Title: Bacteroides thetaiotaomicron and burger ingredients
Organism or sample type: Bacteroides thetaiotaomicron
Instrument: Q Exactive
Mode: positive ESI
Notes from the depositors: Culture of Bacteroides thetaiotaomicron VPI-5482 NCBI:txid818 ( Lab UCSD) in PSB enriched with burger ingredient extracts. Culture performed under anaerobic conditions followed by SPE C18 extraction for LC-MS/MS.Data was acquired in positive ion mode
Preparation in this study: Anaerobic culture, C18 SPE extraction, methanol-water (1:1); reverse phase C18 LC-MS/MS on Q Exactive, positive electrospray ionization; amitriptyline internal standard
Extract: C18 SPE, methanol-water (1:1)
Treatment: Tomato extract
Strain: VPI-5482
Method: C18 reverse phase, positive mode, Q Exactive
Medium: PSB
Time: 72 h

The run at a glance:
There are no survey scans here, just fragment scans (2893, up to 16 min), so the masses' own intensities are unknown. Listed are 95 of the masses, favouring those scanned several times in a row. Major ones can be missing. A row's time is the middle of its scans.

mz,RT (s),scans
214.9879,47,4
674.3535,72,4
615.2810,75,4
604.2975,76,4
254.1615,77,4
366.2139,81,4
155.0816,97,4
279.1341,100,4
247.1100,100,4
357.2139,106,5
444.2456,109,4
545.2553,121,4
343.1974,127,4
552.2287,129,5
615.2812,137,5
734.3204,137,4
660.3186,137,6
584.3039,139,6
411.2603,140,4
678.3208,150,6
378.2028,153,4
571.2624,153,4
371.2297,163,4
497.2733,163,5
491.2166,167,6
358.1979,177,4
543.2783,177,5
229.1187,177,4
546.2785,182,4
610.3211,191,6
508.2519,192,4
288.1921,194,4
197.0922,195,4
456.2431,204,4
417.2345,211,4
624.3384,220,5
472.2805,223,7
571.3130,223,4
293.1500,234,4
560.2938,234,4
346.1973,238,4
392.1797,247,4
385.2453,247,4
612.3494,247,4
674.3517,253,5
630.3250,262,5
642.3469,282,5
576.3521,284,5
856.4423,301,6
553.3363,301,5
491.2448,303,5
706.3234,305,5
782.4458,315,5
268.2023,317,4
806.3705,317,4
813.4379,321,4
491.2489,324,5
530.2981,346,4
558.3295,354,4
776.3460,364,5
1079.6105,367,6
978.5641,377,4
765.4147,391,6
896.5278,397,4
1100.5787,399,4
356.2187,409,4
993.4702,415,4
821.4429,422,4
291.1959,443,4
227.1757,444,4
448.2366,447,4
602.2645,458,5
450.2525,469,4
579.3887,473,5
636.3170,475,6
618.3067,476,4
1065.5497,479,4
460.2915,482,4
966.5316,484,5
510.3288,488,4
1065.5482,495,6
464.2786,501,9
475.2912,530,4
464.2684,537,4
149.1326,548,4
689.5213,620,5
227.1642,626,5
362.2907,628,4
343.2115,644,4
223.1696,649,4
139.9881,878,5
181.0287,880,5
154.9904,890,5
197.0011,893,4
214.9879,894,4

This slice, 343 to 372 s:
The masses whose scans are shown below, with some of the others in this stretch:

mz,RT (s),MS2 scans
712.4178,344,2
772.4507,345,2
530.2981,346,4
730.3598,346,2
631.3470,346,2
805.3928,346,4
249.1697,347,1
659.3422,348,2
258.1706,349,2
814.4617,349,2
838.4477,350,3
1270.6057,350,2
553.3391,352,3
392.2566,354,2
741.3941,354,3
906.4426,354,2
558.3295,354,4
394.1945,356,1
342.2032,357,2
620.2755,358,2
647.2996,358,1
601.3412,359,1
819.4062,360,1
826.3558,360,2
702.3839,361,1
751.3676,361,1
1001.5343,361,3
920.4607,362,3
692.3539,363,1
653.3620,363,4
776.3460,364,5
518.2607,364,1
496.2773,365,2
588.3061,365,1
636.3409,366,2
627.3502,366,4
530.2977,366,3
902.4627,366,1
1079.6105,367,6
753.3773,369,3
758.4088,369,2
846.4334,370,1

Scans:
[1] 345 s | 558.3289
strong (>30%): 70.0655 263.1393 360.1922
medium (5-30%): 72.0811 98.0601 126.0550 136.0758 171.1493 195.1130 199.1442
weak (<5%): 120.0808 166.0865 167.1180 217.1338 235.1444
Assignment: Likely CC(C)C(N)C(=O)NC(C(=O)N1CCCC1C(=O)N1CCCC1C(=O)NC(Cc1ccccc1)C(=O)O)C(C)C or a close isomer (C29H43N5O6, [M+H]+). (p = 0.78). Likely class: Polypeptides.
Fragment ions:
70.0655 = C4H8N+
72.0811 = C4H10N+
98.0601 = C5H8NO+
126.0550 = C6H8NO2+
136.0758 = C8H10NO+
171.1493 = C9H19N2O+
195.1130 = C10H15N2O2+
199.1442 = C10H19N2O2+
263.1393 = C14H19N2O3+
360.1922 = C19H26N3O4+

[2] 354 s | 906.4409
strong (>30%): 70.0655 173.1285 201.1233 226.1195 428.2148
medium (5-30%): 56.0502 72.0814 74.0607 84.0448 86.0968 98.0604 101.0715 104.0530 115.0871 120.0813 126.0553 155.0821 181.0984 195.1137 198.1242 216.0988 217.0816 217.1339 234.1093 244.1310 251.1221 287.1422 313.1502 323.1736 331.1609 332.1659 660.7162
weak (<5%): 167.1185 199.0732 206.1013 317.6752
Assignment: C41H64N9O12S+; most likely C41H63N9O12S as [M+H]+. No structure assigned. (p = 0.76).
Ranked candidates for C41H63N9O12S [M+H]+:
CSCCC(NC(=O)C(NC(=O)C(N)C(C)O)C(C)C)C(=O)NC(Cc1ccccc1)C(=O)N1CCCC1C(=O)N1CCCC1C(=O)NC(CCC(N)=O)C(=O)NC(CO)C(=O)O (in silico), p=17%
something else, p=83%
Fragment ions:
56.0502 = C3H6N+
70.0655 = C4H8N+
72.0814 = C4H10N+
74.0607 = C3H8NO+
84.0448 = C4H6NO+
86.0968 = C5H12N+
98.0604 = C5H8NO+
101.0715 = C4H9N2O+
104.0530 = C4H10NS+
115.0871 = C5H11N2O+
120.0813 = C8H10N+
126.0553 = C6H8NO2+
155.0821 = C7H11N2O2+
167.1185 = C9H15N2O+
173.1285 = C8H17N2O2+
201.1233 = C9H17N2O3+
217.0816 = C8H13N2O5+
217.1339 = C13H17N2O+
323.1736 = C16H19N8+

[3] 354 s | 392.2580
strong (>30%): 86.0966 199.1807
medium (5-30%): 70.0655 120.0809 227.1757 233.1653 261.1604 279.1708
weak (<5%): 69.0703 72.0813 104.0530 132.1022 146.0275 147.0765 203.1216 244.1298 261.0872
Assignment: Fragments with one fitting formula: 120.0809 C8H10N+, 86.0966 C5H12N+, 70.0655 C4H8N+. Possible markers: 120.0809 (phenylalanine immonium), 86.0966 (leucine or isoleucine immonium). Candidate ion formulas, none certain: C18H38N3O4S+, score 0.45. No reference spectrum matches.

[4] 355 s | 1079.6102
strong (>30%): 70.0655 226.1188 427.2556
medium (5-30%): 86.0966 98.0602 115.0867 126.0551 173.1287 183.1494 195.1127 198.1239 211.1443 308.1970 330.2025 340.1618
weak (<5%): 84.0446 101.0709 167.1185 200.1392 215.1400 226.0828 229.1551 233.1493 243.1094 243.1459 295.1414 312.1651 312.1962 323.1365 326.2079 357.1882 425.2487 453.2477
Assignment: Tentative composition C49H83N12O15+. (p = 0.64).
Fragment ions:
70.0655 = C4H8N+
86.0966 = C5H12N+
98.0602 = C5H8NO+
115.0867 = C5H11N2O+
126.0551 = C6H8NO2+
173.1287 = C8H17N2O2+
183.1494 = C10H19N2O+
195.1127 = C10H15N2O2+
198.1239 = C9H16N3O2+
211.1443 = C11H19N2O2+
226.1188 = C10H16N3O3+
308.1970 = C16H26N3O3+
312.1962 = C20H26NO2+
330.2025 = C15H28N3O5+
340.1618 = C14H22N5O5+

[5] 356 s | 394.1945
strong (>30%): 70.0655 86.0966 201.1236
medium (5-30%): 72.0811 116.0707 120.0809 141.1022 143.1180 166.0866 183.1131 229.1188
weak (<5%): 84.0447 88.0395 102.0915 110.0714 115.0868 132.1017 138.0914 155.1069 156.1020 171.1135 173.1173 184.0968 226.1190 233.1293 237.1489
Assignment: Fragments with one fitting formula: 166.0866 C9H12NO2+, 143.1180 C7H15N2O+, 141.1022 C7H13N2O+, 120.0809 C8H10N+, 116.0707 C5H10NO2+, 86.0966 C5H12N+, 72.0811 C4H10N+, 70.0655 C4H8N+. Possible markers: 120.0809 (phenylalanine immonium), 86.0966 (leucine or isoleucine immonium), 70.0655 (proline immonium). No confident formula. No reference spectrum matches.

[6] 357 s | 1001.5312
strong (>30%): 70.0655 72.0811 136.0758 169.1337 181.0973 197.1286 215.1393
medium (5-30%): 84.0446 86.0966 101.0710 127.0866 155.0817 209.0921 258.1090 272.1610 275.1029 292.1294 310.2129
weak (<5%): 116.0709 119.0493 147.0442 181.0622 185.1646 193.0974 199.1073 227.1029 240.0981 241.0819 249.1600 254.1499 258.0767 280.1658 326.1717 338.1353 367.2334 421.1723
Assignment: Likely CC(C)CC(NC(=O)C(NC(=O)C1CCCN1C(=O)C(CCC(=O)O)NC(=O)C(CCC(N)=O)NC(=O)C(N)Cc1ccc(O)cc1)C(C)C)C(=O)NCC(=O)N1CCCC1C(=O)NC(C(=O)O)C(C)C or a close isomer (C47H72N10O14, [M+H]+). (p = 0.74). Likely class: Carboxylic acids and derivatives.
Fragment ions:
70.0655 = C4H8N+
72.0811 = C4H10N+
84.0446 = C4H6NO+
86.0966 = C5H12N+
101.0710 = C4H9N2O+
127.0866 = C6H11N2O+
136.0758 = C8H10NO+
147.0442 = C9H7O2+
155.0817 = C7H11N2O2+
169.1337 = C9H17N2O+
181.0973 = C9H13N2O2+
197.1286 = C10H17N2O2+
209.0921 = C10H13N2O3+
215.1393 = C10H19N2O3+
241.0819 = C10H13N2O5+
258.1090 = C10H16N3O5+
272.1610 = C12H22N3O4+
275.1029 = C14H15N2O4+
280.1658 = C14H22N3O3+
292.1294 = C14H18N3O4+
310.2129 = C16H28N3O3+

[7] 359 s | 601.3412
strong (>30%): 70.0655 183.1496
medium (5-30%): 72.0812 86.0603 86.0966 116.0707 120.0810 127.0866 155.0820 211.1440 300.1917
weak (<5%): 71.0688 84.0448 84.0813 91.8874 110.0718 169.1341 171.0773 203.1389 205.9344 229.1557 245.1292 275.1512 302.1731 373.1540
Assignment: Fragments with one fitting formula: 155.0820 C7H11N2O2+, 127.0866 C6H11N2O+, 120.0810 C8H10N+, 116.0707 C5H10NO2+, 86.0966 C5H12N+, 86.0603 C4H8NO+, 72.0812 C4H10N+, 70.0655 C4H8N+. Possible markers: 120.0810 (phenylalanine immonium), 86.0966 (leucine or isoleucine immonium), 70.0655 (proline immonium). Candidate ion formulas, none certain: C23H49N6O12+, score 0.27. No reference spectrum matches.

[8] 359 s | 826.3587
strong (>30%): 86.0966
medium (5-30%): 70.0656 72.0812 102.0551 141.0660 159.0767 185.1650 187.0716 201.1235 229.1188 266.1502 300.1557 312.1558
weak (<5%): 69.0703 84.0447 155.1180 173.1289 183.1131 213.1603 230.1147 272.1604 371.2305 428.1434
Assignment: Fragments with one fitting formula: 159.0767 C6H11N2O3+, 141.0660 C6H9N2O2+, 102.0551 C4H8NO2+, 86.0966 C5H12N+, 72.0812 C4H10N+, 70.0656 C4H8N+. Possible markers: 86.0966 (leucine or isoleucine immonium). No confident formula. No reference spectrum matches.

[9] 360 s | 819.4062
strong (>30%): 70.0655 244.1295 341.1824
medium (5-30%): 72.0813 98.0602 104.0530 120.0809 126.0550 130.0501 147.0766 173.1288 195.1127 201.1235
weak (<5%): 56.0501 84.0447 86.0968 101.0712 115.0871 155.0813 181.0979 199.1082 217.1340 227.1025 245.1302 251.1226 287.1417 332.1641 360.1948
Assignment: Tentative composition C38H59N8O10S+. (p = 0.75).
Fragment ions:
70.0655 = C4H8N+
72.0813 = C4H10N+
84.0447 = C4H6NO+
98.0602 = C5H8NO+
104.0530 = C4H10NS+
120.0809 = C8H10N+
126.0550 = C6H8NO2+
130.0501 = C5H8NO3+
147.0766 = C5H11N2O3+
173.1288 = C8H17N2O2+
195.1127 = C10H15N2O2+
201.1235 = C9H17N2O3+
244.1295 = C10H18N3O4+
341.1824 = C15H25N4O5+

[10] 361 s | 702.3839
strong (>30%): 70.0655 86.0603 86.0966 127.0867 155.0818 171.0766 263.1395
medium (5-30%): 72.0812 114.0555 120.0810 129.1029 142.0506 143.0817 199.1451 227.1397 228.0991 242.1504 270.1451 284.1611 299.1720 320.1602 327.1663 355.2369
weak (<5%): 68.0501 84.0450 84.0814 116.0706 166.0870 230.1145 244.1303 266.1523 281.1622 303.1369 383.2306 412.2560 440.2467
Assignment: Tentative composition C34H52N7O9+. (p = 0.76).
Fragment ions:
70.0655 = C4H8N+
72.0812 = C4H10N+
86.0603 = C4H8NO+
86.0966 = C5H12N+
114.0555 = C5H8NO2+
120.0810 = C8H10N+
127.0867 = C6H11N2O+
129.1029 = C6H13N2O+
142.0506 = C6H8NO3+
143.0817 = C6H11N2O2+
155.0818 = C7H11N2O2+
166.0870 = C9H12NO2+
171.0766 = C7H11N2O3+
199.1451 = C10H19N2O2+
227.1397 = C11H19N2O3+
242.1504 = C11H20N3O3+
263.1395 = C14H19N2O3+
270.1451 = C12H20N3O4+
284.1611 = C13H22N3O4+
299.1720 = C13H23N4O4+
320.1602 = C16H22N3O4+

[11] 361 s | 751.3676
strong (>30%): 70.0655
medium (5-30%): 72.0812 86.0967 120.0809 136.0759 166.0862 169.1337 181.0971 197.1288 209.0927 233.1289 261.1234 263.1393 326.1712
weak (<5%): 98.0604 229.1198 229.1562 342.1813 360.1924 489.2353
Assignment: Tentatively CC(C)C(NC(=O)C1CCCN1C(=O)C(N)Cc1ccc(O)cc1)C(=O)NC(CCC(=O)O)C(=O)N1CCCC1C(=O)NC(Cc1ccccc1)C(=O)O or a related isomer (C38H50N6O10, [M+H]+). (p = 0.63). Likely class: Carboxylic acids and derivatives.
Fragment ions:
70.0655 = C4H8N+
72.0812 = C4H10N+
86.0967 = C5H12N+
120.0809 = C8H10N+
136.0759 = C8H10NO+
166.0862 = C9H12NO2+
169.1337 = C9H17N2O+
181.0971 = C9H13N2O2+
197.1288 = C10H17N2O2+
209.0927 = C10H13N2O3+
233.1289 = C13H17N2O2+
261.1234 = C14H17N2O3+
263.1393 = C14H19N2O3+
326.1712 = C15H24N3O5+

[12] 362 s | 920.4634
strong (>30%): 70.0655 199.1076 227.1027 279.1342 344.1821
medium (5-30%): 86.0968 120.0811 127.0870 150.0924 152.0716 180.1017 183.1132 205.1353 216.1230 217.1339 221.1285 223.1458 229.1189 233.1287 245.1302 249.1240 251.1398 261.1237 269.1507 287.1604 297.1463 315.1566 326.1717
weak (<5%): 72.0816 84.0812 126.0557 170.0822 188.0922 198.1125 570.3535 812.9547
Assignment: Fragments with one fitting formula: 127.0870 C6H11N2O+, 120.0811 C8H10N+, 86.0968 C5H12N+, 70.0655 C4H8N+. Possible markers: 70.0655 (proline immonium). No confident formula. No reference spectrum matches.

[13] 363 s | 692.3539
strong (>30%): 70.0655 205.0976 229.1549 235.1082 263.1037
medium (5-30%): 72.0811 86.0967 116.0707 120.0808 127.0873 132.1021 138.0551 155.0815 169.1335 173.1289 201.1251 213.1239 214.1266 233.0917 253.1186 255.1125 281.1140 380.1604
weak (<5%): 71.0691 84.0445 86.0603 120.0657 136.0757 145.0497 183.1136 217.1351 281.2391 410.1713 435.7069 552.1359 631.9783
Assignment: Fragments with one fitting formula: 173.1289 C8H17N2O2+, 169.1335 C9H17N2O+, 155.0815 C7H11N2O2+, 138.0551 C7H8NO2+, 132.1021 C6H14NO2+, 127.0873 C6H11N2O+, 120.0808 C8H10N+, 116.0707 C5H10NO2+, 86.0967 C5H12N+, 72.0811 C4H10N+, 70.0655 C4H8N+. Possible markers: 86.0967 (leucine or isoleucine immonium), 70.0655 (proline immonium). No confident formula. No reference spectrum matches.

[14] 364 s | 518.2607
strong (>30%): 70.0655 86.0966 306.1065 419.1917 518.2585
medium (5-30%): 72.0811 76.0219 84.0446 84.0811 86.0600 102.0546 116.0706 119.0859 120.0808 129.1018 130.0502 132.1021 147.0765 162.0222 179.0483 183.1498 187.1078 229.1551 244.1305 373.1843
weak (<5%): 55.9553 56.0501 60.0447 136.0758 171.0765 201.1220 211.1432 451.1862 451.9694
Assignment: Tentative composition C23H37N5NaO7+. Another ion of the same compound would help confirm this. (p = 0.67).
Fragment ions:
56.0501 = C3H6N+
70.0655 = C4H8N+
72.0811 = C4H10N+
84.0446 = C4H6NO+
84.0811 = C5H10N+
86.0600 = C4H8NO+
86.0966 = C5H12N+
102.0546 = C4H8NO2+
116.0706 = C5H10NO2+
119.0859 = C9H11+
120.0808 = C8H10N+
129.1018 = C6H13N2O+
130.0502 = C5H8NO3+
132.1021 = C6H14NO2+
136.0758 = C8H10NO+
147.0765 = C5H11N2O3+
171.0765 = C7H11N2O3+
183.1498 = C10H19N2O+
187.1078 = C8H15N2O3+
229.1551 = C11H21N2O3+
244.1305 = C13H19NNaO2+
306.1065 = C12H17N3NaO5+
373.1843 = C17H26N4NaO4+
518.2585 = precursor

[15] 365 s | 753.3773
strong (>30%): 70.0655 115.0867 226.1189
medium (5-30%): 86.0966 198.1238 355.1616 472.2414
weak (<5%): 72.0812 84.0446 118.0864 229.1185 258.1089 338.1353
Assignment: C33H53N8O12+; most likely C33H52N8O12 as [M+H]+. No structure assigned. (p = 0.78). Likely class: Polypeptides.
Ranked candidates for C33H52N8O12 [M+H]+:
CC(C)CC(NC(=O)CNC(=O)C1CCC(=O)N1)C(=O)N1CCCC1C(=O)NC(CCC(N)=O)C(=O)NC(CCC(=O)O)C(=O)NC(C(=O)O)C(C)C (in silico), p=6%
CCC(C)C(NC(=O)CNC(=O)C1CCC(=O)N1)C(=O)N1CCCC1C(=O)NC(CCC(N)=O)C(=O)NC(CCC(=O)O)C(=O)NC(C(=O)O)C(C)C (in silico), p=4%
something else, p=90%
Fragment ions:
70.0655 = C4H8N+
86.0966 = C5H12N+
115.0867 = C5H11N2O+
198.1238 = C9H16N3O2+
226.1189 = C10H16N3O3+
355.1616 = C15H23N4O6+
472.2414 = C20H34N5O8+

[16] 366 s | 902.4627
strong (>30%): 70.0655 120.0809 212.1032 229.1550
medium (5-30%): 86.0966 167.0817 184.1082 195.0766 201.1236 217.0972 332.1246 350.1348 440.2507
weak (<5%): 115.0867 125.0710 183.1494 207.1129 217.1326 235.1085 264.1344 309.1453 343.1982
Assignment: Tentatively CCC(C)C(NC(=O)C1CCCN1C(=O)C(CC(N)=O)NC(=O)C1CCCN1C(=O)C(NC(=O)C(CC(=O)O)NC(=O)C(CO)NC(=O)C(N)Cc1ccccc1)C(C)CC)C(=O)O or a related isomer (C42H63N9O13, [M+H]+). (p = 0.51). Likely class: Peptidomimetics.
Ranked candidates for C42H63N9O13 [M+H]+:
CCC(C)C(NC(=O)C1CCCN1C(=O)C(CC(N)=O)NC(=O)C1CCCN1C(=O)C(NC(=O)C(CC(=O)O)NC(=O)C(CO)NC(=O)C(N)Cc1ccccc1)C(C)CC)C(=O)O, p=28%
CCC(C)C(NC(=O)C(CC(=O)O)NC(=O)C(CO)NC(=O)C(N)Cc1ccccc1)C(=O)N1CCCC1C(=O)NC(CC(N)=O)C(=O)N1CCCC1C(=O)NC(CC(C)C)C(=O)O (in silico), p=3%
something else, p=69%
Fragment ions:
70.0655 = C4H8N+
86.0966 = C5H12N+
120.0809 = C8H10N+
167.0817 = C8H11N2O2+
184.1082 = C8H14N3O2+
195.0766 = C9H11N2O3+
201.1236 = C9H17N2O3+
212.1032 = C9H14N3O3+
217.0972 = C12H13N2O2+
229.1550 = C11H21N2O3+
332.1246 = C16H18N3O5+
350.1348 = C16H20N3O6+

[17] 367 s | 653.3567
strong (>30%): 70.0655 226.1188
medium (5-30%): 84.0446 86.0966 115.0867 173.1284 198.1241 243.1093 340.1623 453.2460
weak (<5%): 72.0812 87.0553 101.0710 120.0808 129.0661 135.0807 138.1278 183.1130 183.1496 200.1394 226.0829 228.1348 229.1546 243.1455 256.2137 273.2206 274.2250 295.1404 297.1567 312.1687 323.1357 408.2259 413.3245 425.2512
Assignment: Fragments with one fitting formula: 173.1284 C8H17N2O2+, 115.0867 C5H11N2O+, 86.0966 C5H12N+, 84.0446 C4H6NO+, 70.0655 C4H8N+. Possible markers: 86.0966 (leucine or isoleucine immonium), 70.0655 (proline immonium). No confident formula. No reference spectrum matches.

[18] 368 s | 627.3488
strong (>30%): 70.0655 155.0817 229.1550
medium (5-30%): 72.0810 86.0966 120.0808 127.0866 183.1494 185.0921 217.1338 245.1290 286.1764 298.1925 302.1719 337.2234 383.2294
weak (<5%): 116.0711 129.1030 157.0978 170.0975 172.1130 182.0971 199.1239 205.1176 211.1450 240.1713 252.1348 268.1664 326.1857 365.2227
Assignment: Likely Isoleucine, L-prolyl-phenylalanyl-prolylglycyl-prolyl-, CCC(C)C(NC(=O)C1CCCN1C(=O)CNC(=O)C1CCCN1C(=O)C(Cc1ccccc1)NC(=O)C1CCCN1)C(=O)O or a close isomer (C32H46N6O7, [M+H]+). (p = 0.73). Likely class: Polypeptides.
Fragment ions:
70.0655 = C4H8N+
72.0810 = C4H10N+
86.0966 = C5H12N+
120.0808 = C8H10N+
127.0866 = C6H11N2O+
129.1030 = C6H13N2O+
155.0817 = C7H11N2O2+
157.0978 = C7H13N2O2+
170.0975 = C12H12N+
183.1494 = C10H19N2O+
185.0921 = C8H13N2O3+
199.1239 = C13H15N2+
205.1176 = C8H17N2O4+
217.1338 = C13H17N2O+
229.1550 = C11H21N2O3+
245.1290 = C14H17N2O2+
286.1764 = C13H24N3O4+
298.1925 = C18H24N3O+
302.1719 = C13H24N3O5+
383.2294 = C18H31N4O5+

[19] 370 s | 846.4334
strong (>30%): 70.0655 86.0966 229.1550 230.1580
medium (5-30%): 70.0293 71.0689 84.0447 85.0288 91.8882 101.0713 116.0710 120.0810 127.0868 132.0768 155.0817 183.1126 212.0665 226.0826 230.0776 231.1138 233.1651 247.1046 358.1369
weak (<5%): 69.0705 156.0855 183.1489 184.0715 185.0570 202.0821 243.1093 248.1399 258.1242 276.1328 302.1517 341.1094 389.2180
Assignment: Tentative composition C39H60N9O12+. (p = 0.74).
Fragment ions:
69.0705 = C5H9+
70.0293 = C3H4NO+
70.0655 = C4H8N+
84.0447 = C4H6NO+
85.0288 = C4H5O2+
86.0966 = C5H12N+
101.0713 = C4H9N2O+
116.0710 = C5H10NO2+
120.0810 = C8H10N+
127.0868 = C6H11N2O+
132.0768 = C4H10N3O2+
155.0817 = C7H11N2O2+
183.1126 = C9H15N2O2+
183.1489 = C10H19N2O+
184.0715 = C7H10N3O3+
185.0570 = C8H5N6+
202.0821 = C7H12N3O4+
212.0665 = C8H10N3O4+
226.0826 = C9H12N3O4+
229.1550 = C11H21N2O3+
230.0776 = C8H12N3O5+
231.1138 = C13H15N2O2+
233.1651 = C14H21N2O+
243.1093 = C9H15N4O4+
248.1399 = C13H18N3O2+
276.1328 = C10H14N9O+

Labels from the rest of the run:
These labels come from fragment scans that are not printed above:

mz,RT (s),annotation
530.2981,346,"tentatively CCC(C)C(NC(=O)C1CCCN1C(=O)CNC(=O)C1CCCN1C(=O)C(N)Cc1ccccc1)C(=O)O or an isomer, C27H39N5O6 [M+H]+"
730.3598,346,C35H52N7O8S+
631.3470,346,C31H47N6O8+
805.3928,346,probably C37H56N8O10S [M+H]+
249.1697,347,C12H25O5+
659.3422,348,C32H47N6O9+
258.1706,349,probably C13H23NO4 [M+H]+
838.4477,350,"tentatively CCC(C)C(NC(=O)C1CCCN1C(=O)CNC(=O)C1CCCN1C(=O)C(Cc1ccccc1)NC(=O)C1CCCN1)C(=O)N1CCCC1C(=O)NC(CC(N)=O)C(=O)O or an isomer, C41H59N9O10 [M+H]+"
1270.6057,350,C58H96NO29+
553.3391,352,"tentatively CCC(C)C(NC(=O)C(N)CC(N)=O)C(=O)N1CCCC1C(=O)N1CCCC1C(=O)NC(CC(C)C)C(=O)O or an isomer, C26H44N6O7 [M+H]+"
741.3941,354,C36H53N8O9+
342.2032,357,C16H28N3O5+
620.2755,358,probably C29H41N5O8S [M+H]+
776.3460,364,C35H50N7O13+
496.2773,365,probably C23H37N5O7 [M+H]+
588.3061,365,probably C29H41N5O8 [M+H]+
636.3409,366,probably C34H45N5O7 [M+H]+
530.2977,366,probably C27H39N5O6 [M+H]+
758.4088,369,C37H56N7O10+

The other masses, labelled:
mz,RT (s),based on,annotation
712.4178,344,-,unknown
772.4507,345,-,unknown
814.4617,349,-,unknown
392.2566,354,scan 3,unknown
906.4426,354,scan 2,probably C41H63N9O12S [M+H]+
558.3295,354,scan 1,"likely CC(C)C(N)C(=O)NC(C(=O)N1CCCC1C(=O)N1CCCC1C(=O)NC(Cc1ccccc1)C(=O)O)C(C)C or an isomer, C29H43N5O6 [M+H]+"
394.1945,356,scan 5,unknown
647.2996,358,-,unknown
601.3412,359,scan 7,unknown
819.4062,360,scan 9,tentatively C38H59N8O10S+
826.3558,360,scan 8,unknown
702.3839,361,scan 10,tentatively C34H52N7O9+
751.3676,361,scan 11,"tentatively CC(C)C(NC(=O)C1CCCN1C(=O)C(N)Cc1ccc(O)cc1)C(=O)NC(CCC(=O)O)C(=O)N1CCCC1C(=O)NC(Cc1ccccc1)C(=O)O or an isomer, C38H50N6O10 [M+H]+"
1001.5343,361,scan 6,"likely CC(C)CC(NC(=O)C(NC(=O)C1CCCN1C(=O)C(CCC(=O)O)NC(=O)C(CCC(N)=O)NC(=O)C(N)Cc1ccc(O)cc1)C(C)C)C(=O)NCC(=O)N1CCCC1C(=O)NC(C(=O)O)C(C)C or an isomer, C47H72N10O14 [M+H]+"
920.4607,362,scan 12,unknown
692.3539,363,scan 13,unknown
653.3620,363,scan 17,unknown
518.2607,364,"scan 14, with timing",probably [M+Na]+ of the molecule that gives 496.2773 (C23H37N5O7)
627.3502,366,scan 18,"likely Isoleucine, L-prolyl-phenylalanyl-prolylglycyl-prolyl- or an isomer, C32H46N6O7 [M+H]+"
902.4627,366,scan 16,"tentatively CCC(C)C(NC(=O)C1CCCN1C(=O)C(CC(N)=O)NC(=O)C1CCCN1C(=O)C(NC(=O)C(CC(=O)O)NC(=O)C(CO)NC(=O)C(N)Cc1ccccc1)C(C)CC)C(=O)O or an isomer, C42H63N9O13 [M+H]+"
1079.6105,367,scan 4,tentatively C49H83N12O15+
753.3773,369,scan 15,probably C33H52N8O12 [M+H]+
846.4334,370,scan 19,tentatively C39H60N9O12+

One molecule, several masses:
- At 365 s, 2 masses probably come from one molecule, C23H37N5O7: 496.2773 [M+H]+ and 518.2607 [M+Na]+.